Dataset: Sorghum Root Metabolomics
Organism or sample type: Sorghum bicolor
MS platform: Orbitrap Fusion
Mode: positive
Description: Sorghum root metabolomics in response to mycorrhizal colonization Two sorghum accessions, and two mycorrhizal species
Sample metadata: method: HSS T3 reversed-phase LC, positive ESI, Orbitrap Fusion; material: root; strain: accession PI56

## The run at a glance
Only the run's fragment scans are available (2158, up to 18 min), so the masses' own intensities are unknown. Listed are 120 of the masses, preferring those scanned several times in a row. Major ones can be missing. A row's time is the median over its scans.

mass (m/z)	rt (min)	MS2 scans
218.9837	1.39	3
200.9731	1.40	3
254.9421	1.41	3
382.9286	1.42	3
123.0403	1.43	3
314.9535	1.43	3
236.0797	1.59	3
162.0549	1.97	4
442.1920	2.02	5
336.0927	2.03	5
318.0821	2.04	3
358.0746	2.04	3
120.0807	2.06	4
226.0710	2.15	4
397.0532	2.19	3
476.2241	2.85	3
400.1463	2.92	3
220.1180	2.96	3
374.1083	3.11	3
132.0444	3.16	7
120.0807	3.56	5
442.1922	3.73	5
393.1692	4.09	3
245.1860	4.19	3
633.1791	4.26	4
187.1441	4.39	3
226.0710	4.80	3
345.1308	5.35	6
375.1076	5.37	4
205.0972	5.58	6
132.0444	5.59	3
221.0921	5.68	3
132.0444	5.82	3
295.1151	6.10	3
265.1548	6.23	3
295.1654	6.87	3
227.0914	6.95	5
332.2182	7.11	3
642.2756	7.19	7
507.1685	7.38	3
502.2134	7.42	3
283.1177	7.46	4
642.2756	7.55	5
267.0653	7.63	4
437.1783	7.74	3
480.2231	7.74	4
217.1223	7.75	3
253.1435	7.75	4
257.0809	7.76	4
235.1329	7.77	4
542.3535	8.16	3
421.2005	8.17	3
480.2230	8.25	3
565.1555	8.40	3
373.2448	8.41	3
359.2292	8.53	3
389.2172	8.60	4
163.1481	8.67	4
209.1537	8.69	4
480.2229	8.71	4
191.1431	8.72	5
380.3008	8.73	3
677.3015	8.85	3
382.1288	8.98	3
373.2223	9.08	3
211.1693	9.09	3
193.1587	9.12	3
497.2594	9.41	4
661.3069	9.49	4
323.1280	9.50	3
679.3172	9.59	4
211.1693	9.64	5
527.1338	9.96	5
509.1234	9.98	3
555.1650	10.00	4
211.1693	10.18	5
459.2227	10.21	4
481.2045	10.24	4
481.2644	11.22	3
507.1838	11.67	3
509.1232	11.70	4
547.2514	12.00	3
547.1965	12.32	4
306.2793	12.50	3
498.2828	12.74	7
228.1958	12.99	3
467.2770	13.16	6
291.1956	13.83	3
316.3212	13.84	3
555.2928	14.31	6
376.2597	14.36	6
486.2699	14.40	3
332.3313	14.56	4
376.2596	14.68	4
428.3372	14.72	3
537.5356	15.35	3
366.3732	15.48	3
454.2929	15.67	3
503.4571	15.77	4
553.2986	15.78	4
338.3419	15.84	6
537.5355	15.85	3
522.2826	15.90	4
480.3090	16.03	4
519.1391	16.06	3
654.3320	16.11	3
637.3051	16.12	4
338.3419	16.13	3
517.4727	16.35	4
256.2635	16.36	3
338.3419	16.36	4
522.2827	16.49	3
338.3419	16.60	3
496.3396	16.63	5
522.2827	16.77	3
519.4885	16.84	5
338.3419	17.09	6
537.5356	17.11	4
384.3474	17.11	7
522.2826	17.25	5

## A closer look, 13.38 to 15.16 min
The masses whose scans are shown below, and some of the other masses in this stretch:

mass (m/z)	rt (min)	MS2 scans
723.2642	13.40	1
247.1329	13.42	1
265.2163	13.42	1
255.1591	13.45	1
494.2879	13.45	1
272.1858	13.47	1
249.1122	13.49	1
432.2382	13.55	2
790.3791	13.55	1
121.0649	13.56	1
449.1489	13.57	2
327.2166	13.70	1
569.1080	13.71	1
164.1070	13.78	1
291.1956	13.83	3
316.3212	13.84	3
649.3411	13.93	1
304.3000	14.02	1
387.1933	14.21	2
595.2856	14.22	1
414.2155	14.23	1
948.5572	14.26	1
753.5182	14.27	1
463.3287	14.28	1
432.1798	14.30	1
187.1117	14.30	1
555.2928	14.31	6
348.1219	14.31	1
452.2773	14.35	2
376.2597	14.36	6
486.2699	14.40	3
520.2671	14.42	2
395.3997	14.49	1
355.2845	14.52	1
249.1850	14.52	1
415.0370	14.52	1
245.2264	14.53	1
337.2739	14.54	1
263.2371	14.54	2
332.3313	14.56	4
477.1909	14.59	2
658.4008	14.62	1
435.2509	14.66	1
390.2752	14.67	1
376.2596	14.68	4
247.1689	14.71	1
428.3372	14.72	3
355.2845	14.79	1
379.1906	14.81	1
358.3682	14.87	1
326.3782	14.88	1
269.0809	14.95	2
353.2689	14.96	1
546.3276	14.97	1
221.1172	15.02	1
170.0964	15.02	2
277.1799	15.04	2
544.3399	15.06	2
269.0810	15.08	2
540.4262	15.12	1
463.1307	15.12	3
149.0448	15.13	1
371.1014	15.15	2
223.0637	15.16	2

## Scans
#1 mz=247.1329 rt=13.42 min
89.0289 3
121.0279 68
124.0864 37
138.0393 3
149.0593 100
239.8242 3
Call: Composition C15H19O3+; not identified further. Confidence 1.00.
Annotated peaks:
149.0593 = C9H9O2+ (C6H10O lost)
121.0279 = C7H5O2+

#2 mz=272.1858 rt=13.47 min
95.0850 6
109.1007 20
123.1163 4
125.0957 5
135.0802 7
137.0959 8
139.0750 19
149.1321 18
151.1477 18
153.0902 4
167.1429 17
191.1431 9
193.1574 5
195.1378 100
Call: Likely formula C14H22O4 ([M+NH4]+, ion C14H26NO4+). Confidence 0.97.
Annotated peaks:
195.1378 = C12H19O2+ (C2H7NO2 lost)
193.1574 = C13H21O+ (CH5NO3 lost)
191.1431 = C13H19O+
167.1429 = C11H19O+
151.1477 = C11H19+
149.1321 = C11H17+
139.0750 = C8H11O2+
137.0959 = C9H13O+
135.0802 = C9H11O+
125.0957 = C8H13O+
109.1007 = C8H13+
95.0850 = C7H11+

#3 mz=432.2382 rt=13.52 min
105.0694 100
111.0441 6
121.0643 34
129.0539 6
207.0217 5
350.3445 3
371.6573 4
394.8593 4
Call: Likely formula C24H30O6 ([M+NH4]+, ion C24H34NO6+). Confidence 0.98.
Annotated peaks:
129.0539 = C6H9O3+
121.0643 = C8H9O+
111.0441 = C6H7O2+
105.0694 = C8H9+

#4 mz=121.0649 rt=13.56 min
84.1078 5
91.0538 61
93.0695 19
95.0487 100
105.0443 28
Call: Composition C8H9O+; not identified further. May be an in-source fragment. Confidence 1.00.
Annotated peaks:
95.0487 = C6H7O+ (C2H2 lost)
93.0695 = C7H9+ (CO lost)
91.0538 = C7H7+ (CH2O lost)

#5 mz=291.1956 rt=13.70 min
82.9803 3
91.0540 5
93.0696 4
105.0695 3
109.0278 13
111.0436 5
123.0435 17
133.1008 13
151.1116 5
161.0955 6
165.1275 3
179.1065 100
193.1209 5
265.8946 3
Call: Composition C18H27O3+; not identified further. Confidence 1.00.
Annotated peaks:
193.1209 = C12H17O2+ (C6H10O lost)
179.1065 = C11H15O2+
161.0955 = C11H13O+
151.1116 = C10H15O+
133.1008 = C10H13+
123.0435 = C7H7O2+
111.0436 = C6H7O2+
109.0278 = C6H5O2+
91.0540 = C7H7+

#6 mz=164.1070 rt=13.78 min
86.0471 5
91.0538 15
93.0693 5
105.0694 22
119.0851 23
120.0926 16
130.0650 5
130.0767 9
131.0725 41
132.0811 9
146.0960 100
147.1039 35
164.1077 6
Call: Likely formula C10H13NO ([M+H]+, ion C10H14NO+). Confidence 0.97.
Ranked candidates for C10H13NO [M+H]+:
(NE)-N-[(2,4,6-trimethylphenyl)methylidene]hydroxylamine, Cc1cc(C)c(C=NO)c(C)c1: 0.26
(NE)-N-[(2,4,5-trimethylphenyl)methylidene]hydroxylamine, Cc1cc(C)c(C=NO)cc1C: 0.04
something else: 0.70
Annotated peaks:
164.1077 = C10H14NO+ (precursor)
147.1039 = C10H13N+•
146.0960 = C10H12N+ (H2O lost)
132.0811 = C9H10N+ (CH4O lost)
131.0725 = C9H9N+•
130.0650 = C9H8N+
120.0926 = C9H12+•
119.0851 = C9H11+ (CH3NO lost)
105.0694 = C8H9+ (C2H5NO lost)
93.0693 = C7H9+ (C3H5NO lost)
91.0538 = C7H7+ (C3H7NO lost)

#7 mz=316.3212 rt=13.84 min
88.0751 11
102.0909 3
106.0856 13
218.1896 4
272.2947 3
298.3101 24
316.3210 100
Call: Composition C19H42NO2+; not identified further. Confidence 1.00.
Annotated peaks:
316.3210 = C19H42NO2+ (precursor)
298.3101 = C19H40NO+ (H2O lost)
272.2947 = C17H38NO+ (C2H4O lost)

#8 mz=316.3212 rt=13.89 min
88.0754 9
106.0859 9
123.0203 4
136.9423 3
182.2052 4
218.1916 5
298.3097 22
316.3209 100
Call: Composition C19H42NO2+; not identified further. Confidence 1.00.
Annotated peaks:
316.3209 = C19H42NO2+ (precursor)
298.3097 = C19H40NO+ (H2O lost)

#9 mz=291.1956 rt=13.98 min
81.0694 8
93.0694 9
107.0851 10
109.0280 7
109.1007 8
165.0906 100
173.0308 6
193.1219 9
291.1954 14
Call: Composition C18H27O3+; not identified further. Confidence 1.00.
Annotated peaks:
291.1954 = C18H27O3+ (precursor)
193.1219 = C12H17O2+ (C6H10O lost)
165.0906 = C10H13O2+
109.1007 = C8H13+
109.0280 = C6H5O2+
107.0851 = C8H11+
93.0694 = C7H9+
81.0694 = C6H9+

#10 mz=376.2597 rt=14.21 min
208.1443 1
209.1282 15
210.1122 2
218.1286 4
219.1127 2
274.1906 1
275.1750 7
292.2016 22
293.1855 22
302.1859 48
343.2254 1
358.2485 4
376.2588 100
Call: Composition C21H34N3O3+; not identified further. Confidence 0.93.
Annotated peaks:
376.2588 = C21H34N3O3+ (precursor)
358.2485 = C21H32N3O2+ (H2O lost)
302.1859 = C17H24N3O2+ (C4H10O lost)
293.1855 = C16H25N2O3+ (C5H9N lost)
292.2016 = C16H26N3O2+ (C5H8O lost)
275.1750 = C16H23N2O2+
219.1127 = C12H15N2O2+
218.1286 = C12H16N3O+
210.1122 = C11H16NO3+
209.1282 = C11H17N2O2+

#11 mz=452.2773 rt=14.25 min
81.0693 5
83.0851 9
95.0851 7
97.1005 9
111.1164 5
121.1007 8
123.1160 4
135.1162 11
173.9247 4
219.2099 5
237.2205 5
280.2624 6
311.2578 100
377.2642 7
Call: lysophosphatidylethanolamine; LPE 16:1; C21H42NO7P; [M+H]+.
Annotated peaks:
311.2578 = C19H35O3+
280.2624 = C18H34NO+
237.2205 = C16H29O+
219.2099 = C16H27+
135.1162 = C10H15+
123.1160 = C9H15+
121.1007 = C9H13+
111.1164 = C8H15+
97.1005 = C7H13+
95.0851 = C7H11+
83.0851 = C6H11+
81.0693 = C6H9+

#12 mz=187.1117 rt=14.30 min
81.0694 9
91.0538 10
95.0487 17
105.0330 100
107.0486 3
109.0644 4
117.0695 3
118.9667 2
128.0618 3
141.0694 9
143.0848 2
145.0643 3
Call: Composition C13H15O+; not identified further. Confidence 1.00.
Annotated peaks:
141.0694 = C11H9+ (C2H6O lost)
105.0330 = C7H5O+ (C6H10 lost)
95.0487 = C6H7O+ (C7H8 lost)
91.0538 = C7H7+ (C6H8O lost)
81.0694 = C6H9+

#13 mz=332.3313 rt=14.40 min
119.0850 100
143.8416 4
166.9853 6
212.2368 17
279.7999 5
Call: Composition C23H42N+; not identified further. Confidence 1.00. Likely class: Benzene and substituted derivatives.
Annotated peaks:
212.2368 = C14H30N+
119.0850 = C9H11+

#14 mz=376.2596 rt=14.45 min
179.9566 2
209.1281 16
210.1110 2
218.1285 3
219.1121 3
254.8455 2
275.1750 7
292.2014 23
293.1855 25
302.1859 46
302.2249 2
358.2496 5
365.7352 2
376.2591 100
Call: Composition C21H34N3O3+; not identified further. Confidence 0.93.
Annotated peaks:
376.2591 = C21H34N3O3+ (precursor)
302.1859 = C17H24N3O2+ (C4H10O lost)
293.1855 = C16H25N2O3+ (C5H9N lost)
292.2014 = C16H26N3O2+ (C5H8O lost)
275.1750 = C16H23N2O2+
219.1121 = C12H15N2O2+
218.1285 = C12H16N3O+
210.1110 = C11H16NO3+
209.1281 = C11H17N2O2+

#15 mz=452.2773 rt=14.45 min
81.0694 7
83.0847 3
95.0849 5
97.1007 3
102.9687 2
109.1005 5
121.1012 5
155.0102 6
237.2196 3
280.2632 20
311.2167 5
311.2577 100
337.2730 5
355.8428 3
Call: Level 3: LPE 16:1 | C21H42NO7P | [M+H]+.
Annotated peaks:
311.2577 = C19H35O3+
280.2632 = C18H34NO+
155.0102 = C3H8O5P+
121.1012 = C9H13+
109.1005 = C8H13+
95.0849 = C7H11+
81.0694 = C6H9+

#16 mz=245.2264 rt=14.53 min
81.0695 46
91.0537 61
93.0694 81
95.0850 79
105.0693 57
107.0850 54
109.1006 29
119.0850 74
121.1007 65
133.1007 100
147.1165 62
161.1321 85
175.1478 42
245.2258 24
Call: Composition C18H29+; not identified further. Confidence 1.00.
Annotated peaks:
245.2258 = C18H29+ (precursor)
175.1478 = C13H19+ (C5H10 lost)
161.1321 = C12H17+ (C6H12 lost)
147.1165 = C11H15+ (C7H14 lost)
133.1007 = C10H13+
121.1007 = C9H13+
119.0850 = C9H11+
109.1006 = C8H13+
107.0850 = C8H11+
105.0693 = C8H9+
95.0850 = C7H11+
93.0694 = C7H9+
91.0537 = C7H7+
81.0695 = C6H9+

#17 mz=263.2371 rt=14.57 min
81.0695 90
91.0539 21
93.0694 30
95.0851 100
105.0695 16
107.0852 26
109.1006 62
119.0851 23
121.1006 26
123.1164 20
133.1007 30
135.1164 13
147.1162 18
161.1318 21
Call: Composition C18H31O+; not identified further. Confidence 1.00. Likely class: Fatty Acyls.
Annotated peaks:
161.1318 = C12H17+
147.1162 = C11H15+
135.1164 = C10H15+
133.1007 = C10H13+
123.1164 = C9H15+
121.1006 = C9H13+
119.0851 = C9H11+
109.1006 = C8H13+
107.0852 = C8H11+
105.0695 = C8H9+
95.0851 = C7H11+
93.0694 = C7H9+
91.0539 = C7H7+
81.0695 = C6H9+

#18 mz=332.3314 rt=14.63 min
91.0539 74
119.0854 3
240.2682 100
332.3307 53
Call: Benzyl-dimethyl-tetradecylammonium, CCCCCCCCCCCCCC[N+](C)(C)Cc1ccccc1 or a close isomer (C23H42N, [M]+). Confidence 0.98. Likely class: Benzene and substituted derivatives.
Annotated peaks:
332.3307 = C23H42N+ (precursor)
240.2682 = C16H34N+ (C7H8 lost)
91.0539 = C7H7+

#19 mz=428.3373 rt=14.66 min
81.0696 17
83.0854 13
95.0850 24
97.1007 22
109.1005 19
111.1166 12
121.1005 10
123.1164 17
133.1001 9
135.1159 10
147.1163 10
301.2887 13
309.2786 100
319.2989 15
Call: Composition C24H46NO5+; not identified further. Confidence 0.97.
Annotated peaks:
319.2989 = C22H39O+
309.2786 = C20H37O2+
301.2887 = C22H37+
147.1163 = C11H15+
135.1159 = C10H15+
133.1001 = C10H13+
123.1164 = C9H15+
121.1005 = C9H13+
111.1166 = C8H15+
109.1005 = C8H13+
97.1007 = C7H13+
95.0850 = C7H11+
83.0854 = C6H11+
81.0696 = C6H9+

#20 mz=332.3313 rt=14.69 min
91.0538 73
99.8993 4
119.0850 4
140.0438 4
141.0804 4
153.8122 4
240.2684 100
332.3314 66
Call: Composition C23H42N+; not identified further. Confidence 1.00. Likely class: Benzene and substituted derivatives.
Annotated peaks:
332.3314 = C23H42N+ (precursor)
240.2684 = C16H34N+ (C7H8 lost)
119.0850 = C9H11+
91.0538 = C7H7+

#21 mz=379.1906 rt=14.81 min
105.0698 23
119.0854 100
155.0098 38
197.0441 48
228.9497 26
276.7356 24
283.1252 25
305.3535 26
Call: Small ions: 119.0854 C9H11+, 105.0698 C8H9+. No formula scored well. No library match.

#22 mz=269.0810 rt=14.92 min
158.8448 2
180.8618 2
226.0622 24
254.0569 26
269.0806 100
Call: Likely formula C16H12O4 ([M+H]+, ion C16H13O4+). Confidence 0.92. Likely class: Flavonoids.
Ranked candidates for C16H12O4 [M+H]+:
Tectochrysin, COc1cc(O)c2c(=O)cc(-c3ccccc3)oc2c1: 0.13
5-Hydroxy-4'-methoxyflavone, COc1ccc(-c2cc(=O)c3c(O)cccc3o2)cc1: 0.05
Trigraecum, COc1cc2c(=O)cc(-c3ccccc3)oc2cc1O: 0.04
something else: 0.78
Annotated peaks:
269.0806 = C16H13O4+ (precursor)
254.0569 = C15H10O4+•
226.0622 = C14H10O3+•

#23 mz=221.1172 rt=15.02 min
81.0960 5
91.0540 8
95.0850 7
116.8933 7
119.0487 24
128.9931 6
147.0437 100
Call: Likely formula C13H16O3 ([M+H]+, ion C13H17O3+). Confidence 0.84.
Annotated peaks:
147.0437 = C9H7O2+ (C4H10O lost)
119.0487 = C8H7O+
95.0850 = C7H11+
91.0540 = C7H7+

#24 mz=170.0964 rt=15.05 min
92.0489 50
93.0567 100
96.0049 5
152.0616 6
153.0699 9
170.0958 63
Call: Composition C12H12N+; not identified further. Confidence 1.00. Likely class: Benzene and substituted derivatives.
Annotated peaks:
170.0958 = C12H12N+ (precursor)
153.0699 = C12H9+ (NH3 lost)
93.0567 = C6H7N+•
92.0489 = C6H6N+ (C6H6 lost)

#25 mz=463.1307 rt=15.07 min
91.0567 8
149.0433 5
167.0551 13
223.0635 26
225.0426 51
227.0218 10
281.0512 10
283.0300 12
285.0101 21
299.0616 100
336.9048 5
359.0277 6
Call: [M+H-2H2O]+ of C23H25F3N2O5S; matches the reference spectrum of CC1CN(c2ccc(OC(F)(F)F)cc2)CC(C)N1S(=O)(=O)c1cccc2c1CC(C(=O)O)C2.
Annotated peaks:
359.0277 = C17H9F2N2O3S+
299.0616 = C16H9F2N2O2+
281.0512 = C16H7F2N2O+
149.0433 = C6H10FOS+
91.0567 = C4H11S+

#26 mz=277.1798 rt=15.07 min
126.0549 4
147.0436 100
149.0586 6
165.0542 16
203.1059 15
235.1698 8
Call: Likely formula C17H24O3 ([M+H]+, ion C17H25O3+). Confidence 0.98. Likely class: Cinnamic acids and derivatives.
Ranked candidates for C17H24O3 [M+H]+:
3,5-Di-tert-butyl-4-hydroxycinnamic acid, (E)-, CC(C)(C)c1cc(C=CC(=O)O)cc(C(C)(C)C)c1O: 0.48
butyl 3-(4-butoxyphenyl)prop-2-enoate, CCCCOC(=O)C=Cc1ccc(OCCCC)cc1: 0.06
something else: 0.46
Annotated peaks:
203.1059 = C13H15O2+ (C4H10O lost)
165.0542 = C9H9O3+
149.0586 = C9H9O2+
147.0436 = C9H7O2+

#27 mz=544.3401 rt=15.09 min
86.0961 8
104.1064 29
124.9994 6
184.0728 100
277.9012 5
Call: LPC 20:4, C28H50NO7P, [M+H]+; lysophosphatidylcholine by its class-specific fragments.
Annotated peaks:
184.0728 = C5H15NO4P+
124.9994 = C2H6O4P+
104.1064 = C5H14NO+
86.0961 = C5H12N+

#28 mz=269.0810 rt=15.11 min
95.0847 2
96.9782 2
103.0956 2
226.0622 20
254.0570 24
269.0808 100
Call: Likely formula C16H12O4 ([M+H]+, ion C16H13O4+). Confidence 0.91. Likely class: Flavonoids.
Ranked candidates for C16H12O4 [M+H]+:
Tectochrysin, COc1cc(O)c2c(=O)cc(-c3ccccc3)oc2c1: 0.11
Trigraecum, COc1cc2c(=O)cc(-c3ccccc3)oc2cc1O: 0.05
something else: 0.84
Annotated peaks:
269.0808 = C16H13O4+ (precursor)
254.0570 = C15H10O4+•
226.0622 = C14H10O3+•

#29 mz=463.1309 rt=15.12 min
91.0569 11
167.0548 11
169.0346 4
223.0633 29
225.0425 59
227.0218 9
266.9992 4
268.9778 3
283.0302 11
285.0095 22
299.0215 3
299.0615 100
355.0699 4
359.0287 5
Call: Reads as siloxane background ion. Confidence 0.92.

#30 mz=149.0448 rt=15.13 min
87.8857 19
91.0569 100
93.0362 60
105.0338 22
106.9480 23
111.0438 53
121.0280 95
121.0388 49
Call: Small ions: 121.0388 C6H5N2O+, 111.0438 C6H7O2+. No formula scored well. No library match.

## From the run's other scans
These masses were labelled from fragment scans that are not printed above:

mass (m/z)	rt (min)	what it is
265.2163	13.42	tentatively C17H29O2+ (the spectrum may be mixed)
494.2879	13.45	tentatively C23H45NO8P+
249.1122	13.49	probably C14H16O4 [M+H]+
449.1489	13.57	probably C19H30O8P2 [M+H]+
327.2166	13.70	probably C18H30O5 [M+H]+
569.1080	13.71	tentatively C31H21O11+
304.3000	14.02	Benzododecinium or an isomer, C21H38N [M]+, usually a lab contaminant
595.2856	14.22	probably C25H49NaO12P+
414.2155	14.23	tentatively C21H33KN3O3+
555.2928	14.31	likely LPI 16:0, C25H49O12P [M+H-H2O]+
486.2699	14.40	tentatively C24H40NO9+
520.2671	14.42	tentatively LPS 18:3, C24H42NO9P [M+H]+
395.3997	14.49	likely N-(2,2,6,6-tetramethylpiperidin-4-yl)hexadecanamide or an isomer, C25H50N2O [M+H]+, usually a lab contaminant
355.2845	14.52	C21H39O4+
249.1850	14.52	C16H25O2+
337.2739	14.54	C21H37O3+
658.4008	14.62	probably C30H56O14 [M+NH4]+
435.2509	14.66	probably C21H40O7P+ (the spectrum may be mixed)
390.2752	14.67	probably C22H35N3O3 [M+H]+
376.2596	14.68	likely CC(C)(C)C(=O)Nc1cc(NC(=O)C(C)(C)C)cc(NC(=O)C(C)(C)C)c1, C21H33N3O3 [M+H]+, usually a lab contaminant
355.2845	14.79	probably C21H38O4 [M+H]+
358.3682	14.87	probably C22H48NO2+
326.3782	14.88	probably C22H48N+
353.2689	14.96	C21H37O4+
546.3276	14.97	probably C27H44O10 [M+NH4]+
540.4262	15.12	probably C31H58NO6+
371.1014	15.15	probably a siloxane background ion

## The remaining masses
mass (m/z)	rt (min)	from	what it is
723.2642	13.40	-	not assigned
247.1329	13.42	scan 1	C15H19O3+
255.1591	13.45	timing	probably [M+H]+ of the molecule that gives 272.1858 (C14H22O4)
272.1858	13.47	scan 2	probably C14H22O4 [M+NH4]+
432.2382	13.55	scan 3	probably C24H30O6 [M+NH4]+
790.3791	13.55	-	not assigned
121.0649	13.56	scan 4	C8H9O+
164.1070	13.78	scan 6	probably C10H13NO [M+H]+
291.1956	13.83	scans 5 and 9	C18H27O3+
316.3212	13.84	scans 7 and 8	C19H42NO2+
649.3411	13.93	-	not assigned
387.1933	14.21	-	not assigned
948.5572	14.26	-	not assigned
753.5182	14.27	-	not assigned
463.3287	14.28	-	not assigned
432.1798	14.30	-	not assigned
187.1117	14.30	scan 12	C13H15O+
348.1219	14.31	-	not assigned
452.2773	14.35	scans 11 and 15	LPE 16:1, C21H42NO7P [M+H]+
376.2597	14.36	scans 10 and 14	C21H34N3O3+
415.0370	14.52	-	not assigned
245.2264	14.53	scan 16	C18H29+
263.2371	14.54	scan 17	C18H31O+
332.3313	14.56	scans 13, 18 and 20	Benzyl-dimethyl-tetradecylammonium or an isomer, C23H42N [M]+, usually a lab contaminant
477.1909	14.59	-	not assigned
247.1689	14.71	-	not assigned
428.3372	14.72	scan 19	C24H46NO5+
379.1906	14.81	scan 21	not assigned
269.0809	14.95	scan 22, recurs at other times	probably C16H12O4 [M+H]+ (perhaps background, or a peak's tail)
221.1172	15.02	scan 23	probably C13H16O3 [M+H]+
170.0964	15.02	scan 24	C12H12N+
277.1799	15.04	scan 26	probably C17H24O3 [M+H]+
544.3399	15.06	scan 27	LPC 20:4, C28H50NO7P [M+H]+
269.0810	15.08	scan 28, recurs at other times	probably C16H12O4 [M+H]+ (perhaps background, or a peak's tail)
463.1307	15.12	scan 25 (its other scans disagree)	putatively CC1CN(c2ccc(OC(F)(F)F)cc2)CC(C)N1S(=O)(=O)c1cccc2c1CC(C(=O)O)C2, C23H25F3N2O5S [M+H-2H2O]+
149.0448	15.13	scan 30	not assigned
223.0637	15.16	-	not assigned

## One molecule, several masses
- At 13.47 min, 2 masses probably come from one molecule, C14H22O4: 272.1858 [M+NH4]+ and 255.1591 [M+H]+.